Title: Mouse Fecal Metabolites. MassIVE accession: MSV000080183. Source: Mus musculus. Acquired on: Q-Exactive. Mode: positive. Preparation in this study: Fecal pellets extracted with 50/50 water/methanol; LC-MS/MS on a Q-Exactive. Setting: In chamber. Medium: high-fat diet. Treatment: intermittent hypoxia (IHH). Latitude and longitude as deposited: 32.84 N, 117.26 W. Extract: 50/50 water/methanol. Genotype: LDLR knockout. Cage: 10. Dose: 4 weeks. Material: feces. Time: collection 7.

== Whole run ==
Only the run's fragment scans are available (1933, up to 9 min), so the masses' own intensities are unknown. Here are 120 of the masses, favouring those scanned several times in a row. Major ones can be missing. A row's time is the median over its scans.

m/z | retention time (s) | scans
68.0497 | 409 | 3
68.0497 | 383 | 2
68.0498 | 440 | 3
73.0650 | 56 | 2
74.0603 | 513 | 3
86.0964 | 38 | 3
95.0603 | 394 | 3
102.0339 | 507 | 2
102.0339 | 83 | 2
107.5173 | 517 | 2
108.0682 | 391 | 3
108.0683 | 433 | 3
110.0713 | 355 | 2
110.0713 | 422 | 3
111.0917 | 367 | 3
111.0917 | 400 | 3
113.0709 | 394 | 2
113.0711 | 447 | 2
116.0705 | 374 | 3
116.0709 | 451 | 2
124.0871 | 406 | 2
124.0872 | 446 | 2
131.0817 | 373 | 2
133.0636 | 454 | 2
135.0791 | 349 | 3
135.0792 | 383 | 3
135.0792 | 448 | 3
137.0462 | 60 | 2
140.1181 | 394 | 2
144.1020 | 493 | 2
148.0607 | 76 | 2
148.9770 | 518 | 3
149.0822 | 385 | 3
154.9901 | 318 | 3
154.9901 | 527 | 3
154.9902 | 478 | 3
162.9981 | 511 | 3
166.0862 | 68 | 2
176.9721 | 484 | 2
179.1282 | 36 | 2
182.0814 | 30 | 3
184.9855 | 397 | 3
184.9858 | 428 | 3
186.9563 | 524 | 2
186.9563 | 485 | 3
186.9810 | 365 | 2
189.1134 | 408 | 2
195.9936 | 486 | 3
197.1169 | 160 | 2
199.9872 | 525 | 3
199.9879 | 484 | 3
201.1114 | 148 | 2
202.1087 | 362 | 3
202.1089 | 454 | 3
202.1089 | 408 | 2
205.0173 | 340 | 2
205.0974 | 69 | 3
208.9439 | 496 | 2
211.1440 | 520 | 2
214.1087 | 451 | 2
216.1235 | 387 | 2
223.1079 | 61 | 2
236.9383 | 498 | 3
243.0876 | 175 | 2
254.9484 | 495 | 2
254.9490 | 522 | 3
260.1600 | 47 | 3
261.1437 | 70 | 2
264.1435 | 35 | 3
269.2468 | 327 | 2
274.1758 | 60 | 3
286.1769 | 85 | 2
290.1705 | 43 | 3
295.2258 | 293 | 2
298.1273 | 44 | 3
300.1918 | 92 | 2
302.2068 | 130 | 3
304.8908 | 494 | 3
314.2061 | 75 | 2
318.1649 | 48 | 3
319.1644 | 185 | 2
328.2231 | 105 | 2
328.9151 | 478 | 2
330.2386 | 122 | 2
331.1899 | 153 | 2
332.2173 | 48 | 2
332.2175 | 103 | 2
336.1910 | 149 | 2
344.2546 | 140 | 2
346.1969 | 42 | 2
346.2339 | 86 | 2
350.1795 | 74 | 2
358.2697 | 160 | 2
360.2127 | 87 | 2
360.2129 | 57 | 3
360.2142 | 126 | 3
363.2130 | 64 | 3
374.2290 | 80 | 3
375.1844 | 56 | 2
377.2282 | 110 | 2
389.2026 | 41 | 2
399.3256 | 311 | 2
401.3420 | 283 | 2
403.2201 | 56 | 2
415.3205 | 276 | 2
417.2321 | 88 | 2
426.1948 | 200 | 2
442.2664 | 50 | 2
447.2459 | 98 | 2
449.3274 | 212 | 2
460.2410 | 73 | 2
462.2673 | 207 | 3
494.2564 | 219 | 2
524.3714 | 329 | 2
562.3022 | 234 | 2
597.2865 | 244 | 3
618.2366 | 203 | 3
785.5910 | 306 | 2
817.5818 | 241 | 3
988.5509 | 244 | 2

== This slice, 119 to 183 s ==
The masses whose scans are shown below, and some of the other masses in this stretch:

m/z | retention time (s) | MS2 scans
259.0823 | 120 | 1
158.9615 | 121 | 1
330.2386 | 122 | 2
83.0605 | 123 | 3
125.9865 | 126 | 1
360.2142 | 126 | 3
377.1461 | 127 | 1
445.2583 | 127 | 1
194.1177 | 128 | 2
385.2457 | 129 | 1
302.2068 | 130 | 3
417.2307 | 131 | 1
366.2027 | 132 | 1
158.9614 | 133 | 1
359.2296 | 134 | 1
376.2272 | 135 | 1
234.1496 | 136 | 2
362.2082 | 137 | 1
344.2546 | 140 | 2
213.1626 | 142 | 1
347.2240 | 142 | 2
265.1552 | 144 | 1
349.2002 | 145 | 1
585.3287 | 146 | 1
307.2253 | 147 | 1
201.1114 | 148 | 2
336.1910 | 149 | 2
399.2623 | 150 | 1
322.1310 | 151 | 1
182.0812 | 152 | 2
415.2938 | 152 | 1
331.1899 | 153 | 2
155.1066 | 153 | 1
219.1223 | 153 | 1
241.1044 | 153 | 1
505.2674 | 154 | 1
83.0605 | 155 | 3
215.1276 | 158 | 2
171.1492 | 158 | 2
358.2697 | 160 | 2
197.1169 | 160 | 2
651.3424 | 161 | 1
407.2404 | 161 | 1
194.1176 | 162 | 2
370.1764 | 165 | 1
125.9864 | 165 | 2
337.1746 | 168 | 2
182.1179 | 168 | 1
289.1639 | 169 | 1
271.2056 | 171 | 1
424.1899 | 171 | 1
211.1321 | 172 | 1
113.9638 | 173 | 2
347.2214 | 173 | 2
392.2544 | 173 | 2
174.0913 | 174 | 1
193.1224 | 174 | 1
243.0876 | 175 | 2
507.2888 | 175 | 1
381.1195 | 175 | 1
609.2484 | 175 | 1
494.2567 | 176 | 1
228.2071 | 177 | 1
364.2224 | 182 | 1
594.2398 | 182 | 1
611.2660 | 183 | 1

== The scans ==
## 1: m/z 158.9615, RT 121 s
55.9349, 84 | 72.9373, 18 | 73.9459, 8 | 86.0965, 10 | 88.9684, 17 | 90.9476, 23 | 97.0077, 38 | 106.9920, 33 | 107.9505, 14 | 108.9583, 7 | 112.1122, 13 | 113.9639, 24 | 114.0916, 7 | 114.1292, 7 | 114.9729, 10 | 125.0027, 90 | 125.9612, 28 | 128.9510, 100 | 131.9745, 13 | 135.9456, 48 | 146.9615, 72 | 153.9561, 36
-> Reads as salt cluster ion.

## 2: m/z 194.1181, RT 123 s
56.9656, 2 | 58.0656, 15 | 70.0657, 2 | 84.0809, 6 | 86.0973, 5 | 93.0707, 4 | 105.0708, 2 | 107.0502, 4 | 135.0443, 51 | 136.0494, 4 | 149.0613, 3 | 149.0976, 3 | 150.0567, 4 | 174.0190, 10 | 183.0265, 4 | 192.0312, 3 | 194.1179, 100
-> C11H16NO2+; most likely C11H15NO2 as [M+H]+. No structure assigned.
Annotated peaks: 194.1179 C11H16NO2+ precursor; 149.0976 C10H13O+ loss of CH3NO; 135.0443 C8H7O2+ loss of C3H9N; 107.0502 C7H7O+ loss of C4H9NO; 93.0707 C7H9+ loss of C4H7NO2; 86.0973 C5H12N+ loss of C6H4O2; 84.0809 C5H10N+ loss of C6H6O2; 58.0656 C3H8N+ loss of C8H8O2

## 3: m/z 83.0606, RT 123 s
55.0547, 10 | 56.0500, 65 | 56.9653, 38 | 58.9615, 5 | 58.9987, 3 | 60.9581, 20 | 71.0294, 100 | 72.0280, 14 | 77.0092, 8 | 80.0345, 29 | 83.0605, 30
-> The ion is C4H7N2+. This scan alone may not settle the call. Much of the strong signal is not assigned to this ion.

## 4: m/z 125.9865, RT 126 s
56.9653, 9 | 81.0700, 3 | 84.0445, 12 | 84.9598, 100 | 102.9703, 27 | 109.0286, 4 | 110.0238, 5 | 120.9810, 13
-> Reads as calcium adduct ion (CaC3H4NO2+).

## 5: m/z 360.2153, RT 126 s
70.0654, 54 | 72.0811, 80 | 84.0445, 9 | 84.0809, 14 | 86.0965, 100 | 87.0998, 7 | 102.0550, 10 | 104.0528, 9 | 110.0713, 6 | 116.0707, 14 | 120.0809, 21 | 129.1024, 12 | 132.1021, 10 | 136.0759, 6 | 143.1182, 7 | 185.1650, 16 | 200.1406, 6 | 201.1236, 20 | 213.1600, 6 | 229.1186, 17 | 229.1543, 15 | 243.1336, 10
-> C16H30N3O6+; most likely C16H29N3O6 as [M+H]+. No structure assigned. This scan alone may not settle the call.
Annotated peaks: 243.1336 C11H19N2O4+ loss of C5H11NO2; 229.1543 C11H21N2O3+ loss of C5H9NO3; 229.1186 C10H17N2O4+ loss of C6H13NO2; 213.1600 C11H21N2O2+ loss of C5H9NO4; 201.1236 C9H17N2O3+ loss of C7H13NO3; 185.1650 C10H21N2O+ loss of C6H9NO5; 143.1182 C7H15N2O+; 136.0759 C8H10NO+; 132.1021 C6H14NO2+; 129.1024 C6H13N2O+; 120.0809 C8H10N+; 116.0707 C5H10NO2+; 110.0713 C5H8N3+; 102.0550 C4H8NO2+; 86.0965 C5H12N+; 84.0809 C5H10N+; 84.0445 C4H6NO+; 72.0811 C4H10N+; 70.0654 C4H8N+

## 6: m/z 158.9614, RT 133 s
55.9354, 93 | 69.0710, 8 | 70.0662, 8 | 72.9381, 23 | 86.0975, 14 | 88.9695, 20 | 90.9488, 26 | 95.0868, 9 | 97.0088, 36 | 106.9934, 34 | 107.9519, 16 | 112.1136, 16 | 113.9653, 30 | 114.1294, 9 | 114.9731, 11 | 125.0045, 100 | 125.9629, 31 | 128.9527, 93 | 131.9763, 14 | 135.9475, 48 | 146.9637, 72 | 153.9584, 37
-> Reads as salt cluster ion.

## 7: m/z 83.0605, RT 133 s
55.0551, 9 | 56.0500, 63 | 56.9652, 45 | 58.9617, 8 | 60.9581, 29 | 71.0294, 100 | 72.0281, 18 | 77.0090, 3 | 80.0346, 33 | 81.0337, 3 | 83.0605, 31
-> The ion is C4H7N2+. This scan alone may not settle the call. Much of the strong signal is not assigned to this ion.

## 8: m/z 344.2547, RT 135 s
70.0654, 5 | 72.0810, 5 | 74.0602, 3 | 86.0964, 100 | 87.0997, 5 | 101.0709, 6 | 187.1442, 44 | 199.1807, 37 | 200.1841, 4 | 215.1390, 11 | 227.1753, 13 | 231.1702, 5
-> C17H34N3O4+; most likely C17H33N3O4 as [M+H]+. No structure assigned.
Chance of each structure for C17H33N3O4 [M+H]+: Leu-Leu-Val, CC(C)CC(N)C(=O)NC(CC(C)C)C(=O)NC(C(=O)O)C(C)C 0.05; Ile-Leu-Val, CCC(C)C(N)C(=O)NC(CC(C)C)C(=O)NC(C(=O)O)C(C)C 0.03; Leu-Ile-Val, CCC(C)C(NC(=O)C(N)CC(C)C)C(=O)NC(C(=O)O)C(C)C 0.03; none of these 0.89
Annotated peaks: 231.1702 C11H23N2O3+ loss of C6H11NO; 227.1753 C12H23N2O2+ loss of C5H11NO2; 215.1390 C10H19N2O3+ loss of C7H15NO; 199.1807 C11H23N2O+ loss of C6H11NO3; 187.1442 C9H19N2O2+ loss of C8H15NO2; 101.0709 C4H9N2O+; 86.0964 C5H12N+; 72.0810 C4H10N+; 70.0654 C4H8N+

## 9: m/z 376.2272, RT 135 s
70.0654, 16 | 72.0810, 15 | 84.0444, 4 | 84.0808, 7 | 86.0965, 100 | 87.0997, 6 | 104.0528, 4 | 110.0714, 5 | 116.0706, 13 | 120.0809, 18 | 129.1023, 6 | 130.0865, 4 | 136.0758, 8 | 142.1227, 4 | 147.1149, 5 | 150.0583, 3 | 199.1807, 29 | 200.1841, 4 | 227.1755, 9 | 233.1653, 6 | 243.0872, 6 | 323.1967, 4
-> [M+H]+ of C17H33N3O4S; a weak lead is Leu-Ile-Met, CCC(C)C(NC(=O)C(N)CC(C)C)C(=O)NC(CCSC)C(=O)O or something close to it.
Annotated peaks: 233.1653 C14H21N2O+; 227.1755 C12H23N2O2+ loss of C5H11NO2S; 199.1807 C11H23N2O+ loss of C6H11NO3S; 136.0758 C8H10NO+; 130.0865 C6H12NO2+; 129.1023 C6H13N2O+; 120.0809 C8H10N+; 116.0706 C5H10NO2+; 110.0714 C5H8N3+; 104.0528 C4H10NS+; 86.0965 C5H12N+; 84.0808 C5H10N+; 84.0444 C4H6NO+; 72.0810 C4H10N+; 70.0654 C4H8N+

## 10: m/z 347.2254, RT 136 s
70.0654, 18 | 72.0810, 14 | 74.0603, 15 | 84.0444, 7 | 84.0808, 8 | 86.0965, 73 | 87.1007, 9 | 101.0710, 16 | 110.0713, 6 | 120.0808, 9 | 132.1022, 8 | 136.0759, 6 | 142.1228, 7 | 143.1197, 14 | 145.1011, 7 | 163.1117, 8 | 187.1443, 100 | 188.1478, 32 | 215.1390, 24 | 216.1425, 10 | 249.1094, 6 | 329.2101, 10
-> Tentative composition C15H31N4O5+. The call may need more than this one scan.
Chance of each structure for C15H30N4O5 [M+H]+: isoleucylseryllysine, CCC(C)C(N)C(=O)NC(CO)C(=O)NC(CCCCN)C(=O)O 0.10; none of these 0.90
Annotated peaks: 215.1390 C10H19N2O3+ loss of C5H12N2O2; 187.1443 C9H19N2O2+ loss of C6H12N2O3; 163.1117 C11H15O+; 145.1011 C11H13+; 142.1228 C8H16NO+; 136.0759 C8H10NO+; 132.1022 C6H14NO2+; 120.0808 C8H10N+; 110.0713 C5H8N3+; 101.0710 C4H9N2O+; 86.0965 C5H12N+; 84.0808 C5H10N+; 84.0444 C4H6NO+; 74.0603 C3H8NO+; 72.0810 C4H10N+; 70.0654 C4H8N+

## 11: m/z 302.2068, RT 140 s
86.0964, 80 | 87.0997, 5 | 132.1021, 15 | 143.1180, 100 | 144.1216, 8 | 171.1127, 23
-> C14H28N3O4+; most likely C14H27N3O4 as [M+H]+. No structure assigned.
Chance of each structure for C14H27N3O4 [M+H]+: Gly-Ile-Ile, CCC(C)C(NC(=O)C(NC(=O)CN)C(C)CC)C(=O)O 0.17; Gly-Leu-Ile, CCC(C)C(NC(=O)C(CC(C)C)NC(=O)CN)C(=O)O 0.05; Gly-Ile-Leu, CCC(C)C(NC(=O)CN)C(=O)NC(CC(C)C)C(=O)O 0.04; none of these 0.74
Annotated peaks: 171.1127 C8H15N2O2+ loss of C6H13NO2; 143.1180 C7H15N2O+ loss of C7H13NO3; 132.1021 C6H14NO2+ loss of C8H14N2O2; 86.0964 C5H12N+

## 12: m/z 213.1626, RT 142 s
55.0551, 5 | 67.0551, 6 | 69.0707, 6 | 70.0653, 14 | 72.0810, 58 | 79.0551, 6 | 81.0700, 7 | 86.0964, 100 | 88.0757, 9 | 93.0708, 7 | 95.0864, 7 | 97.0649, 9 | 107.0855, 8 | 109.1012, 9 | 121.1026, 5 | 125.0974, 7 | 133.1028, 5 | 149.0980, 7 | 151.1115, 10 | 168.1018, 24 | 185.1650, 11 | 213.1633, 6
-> Fragments with one fitting formula: 125.0974 C8H13O+, 121.1026 C9H13+, 109.1012 C8H13+, 107.0855 C8H11+, 95.0864 C7H11+, 93.0708 C7H9+, 81.0700 C6H9+, 79.0551 C6H7+, 69.0707 C5H9+, 67.0551 C5H7+, 55.0551 C4H7+.

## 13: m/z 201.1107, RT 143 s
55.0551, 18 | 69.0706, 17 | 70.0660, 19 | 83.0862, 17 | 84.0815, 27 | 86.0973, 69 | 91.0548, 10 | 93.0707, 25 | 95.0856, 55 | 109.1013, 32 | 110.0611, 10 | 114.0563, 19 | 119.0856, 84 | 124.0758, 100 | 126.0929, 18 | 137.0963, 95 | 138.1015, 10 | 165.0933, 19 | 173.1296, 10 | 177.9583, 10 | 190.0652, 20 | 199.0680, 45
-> Fragments with one fitting formula: 109.1013 C8H13+, 95.0856 C7H11+, 84.0815 C5H10N+, 70.0660 C4H8N+.

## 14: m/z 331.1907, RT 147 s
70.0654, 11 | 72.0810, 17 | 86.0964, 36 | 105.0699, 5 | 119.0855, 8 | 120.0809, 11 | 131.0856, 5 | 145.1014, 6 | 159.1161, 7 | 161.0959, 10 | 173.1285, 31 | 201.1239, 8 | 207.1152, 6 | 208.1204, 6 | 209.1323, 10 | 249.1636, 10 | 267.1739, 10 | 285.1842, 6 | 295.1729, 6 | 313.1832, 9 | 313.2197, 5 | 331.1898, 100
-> Neutral losses: CH2O2 to 285.1842, CH2O2 + H2O to 267.1739. Fragments with one fitting formula: 145.1014 C11H13+, 131.0856 C10H11+, 120.0809 C8H10N+, 119.0855 C9H11+, 105.0699 C8H9+, 86.0964 C5H12N+, 72.0810 C4H10N+, 70.0654 C4H8N+.

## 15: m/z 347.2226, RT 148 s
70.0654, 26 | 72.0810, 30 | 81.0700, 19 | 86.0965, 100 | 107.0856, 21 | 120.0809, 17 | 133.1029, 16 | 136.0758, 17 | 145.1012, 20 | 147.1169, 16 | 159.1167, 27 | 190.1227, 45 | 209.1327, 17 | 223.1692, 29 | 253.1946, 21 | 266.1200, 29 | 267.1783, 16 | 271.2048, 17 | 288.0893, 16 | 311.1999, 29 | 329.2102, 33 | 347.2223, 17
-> Neutral losses: H2O to 329.2102, 2 H2O to 311.1999. Fragments with one fitting formula: 159.1167 C12H15+, 147.1169 C11H15+, 145.1012 C11H13+, 120.0809 C8H10N+, 107.0856 C8H11+, 86.0965 C5H12N+, 81.0700 C6H9+, 72.0810 C4H10N+, 70.0654 C4H8N+.

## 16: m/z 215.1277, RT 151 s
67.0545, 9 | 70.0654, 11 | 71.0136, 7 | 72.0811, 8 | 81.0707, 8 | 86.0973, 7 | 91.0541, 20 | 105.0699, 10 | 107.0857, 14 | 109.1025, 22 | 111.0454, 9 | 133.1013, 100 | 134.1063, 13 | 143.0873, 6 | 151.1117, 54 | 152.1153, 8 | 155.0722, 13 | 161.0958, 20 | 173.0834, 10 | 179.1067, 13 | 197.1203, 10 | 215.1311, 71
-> Neutral losses: 2 H2O to 179.1067, 3 H2O to 161.0958, CH2O2 + H2O to 151.1117. Fragments with one fitting formula: 111.0454 C6H7O2+, 109.1025 C8H13+, 107.0857 C8H11+, 86.0973 C5H12N+, 81.0707 C6H9+, 72.0811 C4H10N+, 71.0136 C3H3O2+, 70.0654 C4H8N+, 67.0545 C5H7+. Ranked ion formulas (unconfirmed): C12H15N4+ 0.10.

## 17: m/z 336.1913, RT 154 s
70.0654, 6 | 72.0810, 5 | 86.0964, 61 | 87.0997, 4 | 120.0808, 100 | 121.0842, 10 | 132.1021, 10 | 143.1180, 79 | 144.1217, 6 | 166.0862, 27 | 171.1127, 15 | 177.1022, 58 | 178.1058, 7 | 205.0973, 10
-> [M+H]+ of C17H25N3O4; a weak lead is Gly-Leu-Phe, CC(C)CC(NC(=O)CN)C(=O)NC(Cc1ccccc1)C(=O)O or something close to it. Class: Carboxylic acids and derivatives.
Chance of each structure for C17H25N3O4 [M+H]+: Gly-Leu-Phe, CC(C)CC(NC(=O)CN)C(=O)NC(Cc1ccccc1)C(=O)O 0.29; Gly-Phe-Leu, CC(C)CC(NC(=O)C(Cc1ccccc1)NC(=O)CN)C(=O)O 0.05; Gly-Phe-Ile, CCC(C)C(NC(=O)C(Cc1ccccc1)NC(=O)CN)C(=O)O 0.05; Gly-Ile-Phe, CCC(C)C(NC(=O)CN)C(=O)NC(Cc1ccccc1)C(=O)O 0.05; none of these 0.56
Annotated peaks: 205.0973 C11H13N2O2+ loss of C6H13NO2; 177.1022 C10H13N2O+ loss of C7H13NO3; 171.1127 C8H15N2O2+ loss of C9H11NO2; 166.0862 C9H12NO2+ loss of C8H14N2O2; 143.1180 C7H15N2O+ loss of C10H11NO3; 132.1021 C6H14NO2+; 120.0808 C8H10N+; 86.0964 C5H12N+; 72.0810 C4H10N+; 70.0654 C4H8N+

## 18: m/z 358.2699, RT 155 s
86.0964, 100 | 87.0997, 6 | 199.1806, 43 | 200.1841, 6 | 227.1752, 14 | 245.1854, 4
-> C18H36N3O4+; most likely C18H35N3O4 as [M+H]+. No structure assigned.
Chance of each structure for C18H35N3O4 [M+H]+: Leu-leu-leu, CC(C)CC(N)C(=O)NC(CC(C)C)C(=O)NC(CC(C)C)C(=O)O 0.15; Ile-Ile-Ile, CCC(C)C(N)C(=O)NC(C(=O)NC(C(=O)O)C(C)CC)C(C)CC 0.04; none of these 0.81
Annotated peaks: 245.1854 C12H25N2O3+ loss of C6H11NO; 227.1752 C12H23N2O2+ loss of C6H13NO2; 199.1806 C11H23N2O+ loss of C7H13NO3; 86.0964 C5H12N+

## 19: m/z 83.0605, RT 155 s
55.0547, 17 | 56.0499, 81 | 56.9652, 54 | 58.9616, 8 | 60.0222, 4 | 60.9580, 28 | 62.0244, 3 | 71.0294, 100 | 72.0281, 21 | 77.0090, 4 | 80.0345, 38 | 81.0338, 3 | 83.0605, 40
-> The ion is C4H7N2+. This scan alone may not settle the call. Much of the strong signal is not assigned to this ion.

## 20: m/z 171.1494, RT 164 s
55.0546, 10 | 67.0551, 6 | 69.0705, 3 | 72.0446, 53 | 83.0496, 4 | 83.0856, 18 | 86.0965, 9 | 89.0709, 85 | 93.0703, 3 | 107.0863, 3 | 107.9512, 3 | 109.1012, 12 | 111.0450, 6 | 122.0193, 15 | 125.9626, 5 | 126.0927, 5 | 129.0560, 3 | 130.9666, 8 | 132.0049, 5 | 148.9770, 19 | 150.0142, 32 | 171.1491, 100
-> [M+H]+ of C9H18N2O; best candidate, uncertain: 3-Cyclohexyl-1,1-dimethylurea, CN(C)C(=O)NC1CCCCC1.
Chance of each structure for C9H18N2O [M+H]+: 3-Cyclohexyl-1,1-dimethylurea, CN(C)C(=O)NC1CCCCC1 0.61; none of these 0.39
Annotated peaks: 171.1491 C9H19N2O+ precursor; 126.0927 C7H12NO+ loss of C2H7N; 109.1012 C8H13+ loss of CH6N2O; 89.0709 C3H9N2O+ loss of C6H10; 86.0965 C5H12N+ loss of C4H7NO; 83.0856 C6H11+ loss of C3H8N2O; 83.0496 C5H7O+ loss of C4H12N2; 72.0446 C3H6NO+ loss of C6H13N; 67.0551 C5H7+ loss of C4H12N2O; 55.0546 C4H7+ loss of C5H12N2O

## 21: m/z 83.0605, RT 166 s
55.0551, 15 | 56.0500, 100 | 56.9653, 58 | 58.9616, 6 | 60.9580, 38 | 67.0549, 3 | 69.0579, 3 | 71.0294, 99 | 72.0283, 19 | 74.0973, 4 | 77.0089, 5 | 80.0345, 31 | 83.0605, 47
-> The ion is C4H7N2+. This scan alone may not settle the call. Much of the strong signal is not assigned to this ion.

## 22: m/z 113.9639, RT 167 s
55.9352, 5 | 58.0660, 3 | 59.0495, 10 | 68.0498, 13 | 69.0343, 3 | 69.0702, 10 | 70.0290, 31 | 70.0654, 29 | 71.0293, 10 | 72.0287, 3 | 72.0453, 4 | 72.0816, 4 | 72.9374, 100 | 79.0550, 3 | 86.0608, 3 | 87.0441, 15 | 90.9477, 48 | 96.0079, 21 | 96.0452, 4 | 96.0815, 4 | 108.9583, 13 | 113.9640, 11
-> Reads as iron adduct ion (FeC2H4NO+).

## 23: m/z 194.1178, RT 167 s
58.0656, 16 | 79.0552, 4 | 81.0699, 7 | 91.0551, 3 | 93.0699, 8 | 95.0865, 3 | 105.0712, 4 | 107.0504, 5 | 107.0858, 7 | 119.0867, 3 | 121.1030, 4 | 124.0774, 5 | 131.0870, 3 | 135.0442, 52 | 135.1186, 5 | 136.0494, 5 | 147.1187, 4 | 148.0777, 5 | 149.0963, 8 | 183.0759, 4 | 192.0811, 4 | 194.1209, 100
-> Neutral losses: CH3NO to 149.0963, C3H9N to 135.0442. Ranked ion formulas (unconfirmed): C11H16NO2+ 0.72. Top candidate: [M+H]+ of C11H15NO2. Under C11H16NO2+: peaks explained: 149.0963 C10H13O+, 135.0442 C8H7O2+, 131.0870 C10H11+, 119.0867 C9H11+, 107.0858 C8H11+, 107.0504 C7H7O+, 105.0712 C8H9+, 95.0865 C7H11+, 93.0699 C7H9+, 91.0551 C7H7+, 81.0699 C6H9+, 79.0552 C6H7+, 58.0656 C3H8N+. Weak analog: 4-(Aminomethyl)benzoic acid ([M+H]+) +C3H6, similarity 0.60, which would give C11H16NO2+.

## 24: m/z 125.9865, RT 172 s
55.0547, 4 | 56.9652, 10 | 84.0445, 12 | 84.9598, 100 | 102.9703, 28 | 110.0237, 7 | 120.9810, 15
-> Reads as calcium adduct ion (CaC3H4NO2+).

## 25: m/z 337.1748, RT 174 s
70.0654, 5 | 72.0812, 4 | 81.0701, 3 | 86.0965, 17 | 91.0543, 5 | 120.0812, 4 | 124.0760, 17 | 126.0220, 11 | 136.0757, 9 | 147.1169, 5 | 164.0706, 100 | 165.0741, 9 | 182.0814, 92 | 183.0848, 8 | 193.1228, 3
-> C17H25N2O5+; most likely C17H24N2O5 as [M+H]+. No structure assigned. This scan alone may not settle the call.
Annotated peaks: 182.0814 C9H12NO3+ loss of C8H13NO2; 164.0706 C9H10NO2+ loss of C8H15NO3; 147.1169 C11H15+ loss of C6H10N2O5; 136.0757 C8H10NO+; 124.0760 C7H10NO+; 120.0812 C8H10N+; 91.0543 C7H7+; 86.0965 C5H12N+; 72.0812 C4H10N+; 70.0654 C4H8N+

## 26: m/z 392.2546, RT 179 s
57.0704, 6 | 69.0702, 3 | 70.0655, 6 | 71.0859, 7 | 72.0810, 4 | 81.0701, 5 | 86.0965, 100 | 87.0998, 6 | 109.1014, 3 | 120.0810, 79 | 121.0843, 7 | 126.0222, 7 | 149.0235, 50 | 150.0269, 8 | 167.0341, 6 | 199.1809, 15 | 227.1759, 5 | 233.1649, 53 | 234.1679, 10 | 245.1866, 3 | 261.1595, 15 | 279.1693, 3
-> C21H34N3O4+; most likely C21H33N3O4 as [M+H]+. No structure assigned.
Chance of each structure for C21H33N3O4 [M+H]+: Ile-Phe-Ile, CCC(C)C(N)C(=O)NC(Cc1ccccc1)C(=O)NC(C(=O)O)C(C)CC 0.09; Leu-Phe-Ile, CCC(C)C(NC(=O)C(Cc1ccccc1)NC(=O)C(N)CC(C)C)C(=O)O 0.07; Leu-Phe-Leu, CC(C)CC(N)C(=O)NC(Cc1ccccc1)C(=O)NC(CC(C)C)C(=O)O 0.05; Ile-Phe-Leu, CCC(C)C(N)C(=O)NC(Cc1ccccc1)C(=O)NC(CC(C)C)C(=O)O 0.03; none of these 0.76
Annotated peaks: 261.1595 C15H21N2O2+ loss of C6H13NO2; 233.1649 C14H21N2O+ loss of C7H13NO3; 227.1759 C12H23N2O2+ loss of C9H11NO2; 199.1809 C11H23N2O+ loss of C10H11NO3; 167.0341 C8H7O4+; 149.0235 C8H5O3+; 120.0810 C8H10N+; 86.0965 C5H12N+; 81.0701 C6H9+; 72.0810 C4H10N+; 71.0859 C5H11+; 70.0655 C4H8N+; 57.0704 C4H9+

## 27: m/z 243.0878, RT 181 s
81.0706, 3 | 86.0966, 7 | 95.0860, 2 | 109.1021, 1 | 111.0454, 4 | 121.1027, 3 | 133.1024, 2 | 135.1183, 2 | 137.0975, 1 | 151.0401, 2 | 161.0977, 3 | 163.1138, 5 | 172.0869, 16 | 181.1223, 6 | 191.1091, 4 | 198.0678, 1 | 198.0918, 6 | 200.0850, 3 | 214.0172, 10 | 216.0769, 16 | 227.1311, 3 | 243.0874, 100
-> [M+H]+ of C12H10N4O2; best candidate, uncertain: lumichrome, Cc1cc2nc3[nH]c(=O)[nH]c(=O)c3nc2cc1C.

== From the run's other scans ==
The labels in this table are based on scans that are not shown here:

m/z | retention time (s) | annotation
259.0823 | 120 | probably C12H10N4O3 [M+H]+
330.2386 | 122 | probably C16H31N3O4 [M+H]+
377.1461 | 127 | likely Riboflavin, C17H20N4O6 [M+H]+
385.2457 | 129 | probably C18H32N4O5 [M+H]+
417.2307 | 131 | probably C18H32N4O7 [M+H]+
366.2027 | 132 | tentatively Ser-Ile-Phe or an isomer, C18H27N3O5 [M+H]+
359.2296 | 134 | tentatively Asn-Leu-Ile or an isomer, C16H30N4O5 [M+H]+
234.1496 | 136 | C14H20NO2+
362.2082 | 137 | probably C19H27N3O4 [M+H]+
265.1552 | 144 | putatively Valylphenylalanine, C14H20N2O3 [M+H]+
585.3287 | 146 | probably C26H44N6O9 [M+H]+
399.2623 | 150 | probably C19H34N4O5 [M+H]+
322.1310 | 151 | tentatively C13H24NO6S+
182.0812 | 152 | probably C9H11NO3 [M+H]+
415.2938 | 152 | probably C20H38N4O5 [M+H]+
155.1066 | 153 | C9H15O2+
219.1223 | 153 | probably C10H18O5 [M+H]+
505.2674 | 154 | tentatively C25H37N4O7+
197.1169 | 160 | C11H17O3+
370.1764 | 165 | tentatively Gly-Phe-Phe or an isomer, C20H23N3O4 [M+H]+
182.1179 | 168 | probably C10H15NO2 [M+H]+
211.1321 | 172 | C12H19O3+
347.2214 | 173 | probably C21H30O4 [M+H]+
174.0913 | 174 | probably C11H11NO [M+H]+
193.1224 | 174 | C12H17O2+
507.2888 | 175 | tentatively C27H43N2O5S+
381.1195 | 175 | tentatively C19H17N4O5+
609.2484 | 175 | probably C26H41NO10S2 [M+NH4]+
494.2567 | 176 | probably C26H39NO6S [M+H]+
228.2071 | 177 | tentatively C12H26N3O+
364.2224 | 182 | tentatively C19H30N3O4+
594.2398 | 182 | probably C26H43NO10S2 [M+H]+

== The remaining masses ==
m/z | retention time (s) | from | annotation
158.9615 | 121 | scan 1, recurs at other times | probably a salt cluster ion (perhaps background, or a peak's tail)
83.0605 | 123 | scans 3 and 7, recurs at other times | probably C4H7N2+ (the spectrum may be mixed) (perhaps background, or a peak's tail)
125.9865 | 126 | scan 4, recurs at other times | probably a calcium adduct ion (perhaps background, or a peak's tail)
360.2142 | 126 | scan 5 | probably C16H29N3O6 [M+H]+
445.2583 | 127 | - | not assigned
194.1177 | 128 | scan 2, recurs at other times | probably C11H15NO2 [M+H]+ (perhaps background, or a peak's tail)
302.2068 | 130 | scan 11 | probably C14H27N3O4 [M+H]+
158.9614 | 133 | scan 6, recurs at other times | probably a salt cluster ion (perhaps background, or a peak's tail)
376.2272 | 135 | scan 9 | tentatively Leu-Ile-Met or an isomer, C17H33N3O4S [M+H]+
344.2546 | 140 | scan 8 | probably C17H33N3O4 [M+H]+
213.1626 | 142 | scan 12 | not assigned
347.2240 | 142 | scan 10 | tentatively C15H31N4O5+
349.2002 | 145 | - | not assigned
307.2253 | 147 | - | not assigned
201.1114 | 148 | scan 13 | not assigned
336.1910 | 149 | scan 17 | tentatively Gly-Leu-Phe or an isomer, C17H25N3O4 [M+H]+
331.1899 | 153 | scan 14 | not assigned
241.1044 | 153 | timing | probably [M+Na]+ of the molecule that gives 219.1223 (C10H18O5)
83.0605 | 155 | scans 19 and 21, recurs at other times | probably C4H7N2+ (the spectrum may be mixed) (perhaps background, or a peak's tail)
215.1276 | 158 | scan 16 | not assigned
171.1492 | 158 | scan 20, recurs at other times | tentatively 3-Cyclohexyl-1,1-dimethylurea, C9H18N2O [M+H]+ (perhaps background, or a peak's tail)
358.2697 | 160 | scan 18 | probably C18H35N3O4 [M+H]+
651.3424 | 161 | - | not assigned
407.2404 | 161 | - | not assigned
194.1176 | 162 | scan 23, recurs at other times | not assigned (perhaps background, or a peak's tail)
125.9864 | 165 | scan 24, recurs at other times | probably a calcium adduct ion (perhaps background, or a peak's tail)
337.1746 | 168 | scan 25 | probably C17H24N2O5 [M+H]+
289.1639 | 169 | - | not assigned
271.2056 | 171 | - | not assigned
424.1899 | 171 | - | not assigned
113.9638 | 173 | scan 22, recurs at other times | probably an iron adduct ion (perhaps background, or a peak's tail)
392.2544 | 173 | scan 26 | probably C21H33N3O4 [M+H]+
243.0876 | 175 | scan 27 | tentatively lumichrome, C12H10N4O2 [M+H]+
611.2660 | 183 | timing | probably [M+NH4]+ of the molecule that gives 594.2398 (C26H43NO10S2)

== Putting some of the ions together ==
- At 153 s, 2 masses probably come from one molecule, C10H18O5: 219.1223 [M+H]+ and 241.1044 [M+Na]+.
- At 182 s, 2 masses probably come from one molecule, C26H43NO10S2: 594.2398 [M+H]+ and 611.2660 [M+NH4]+.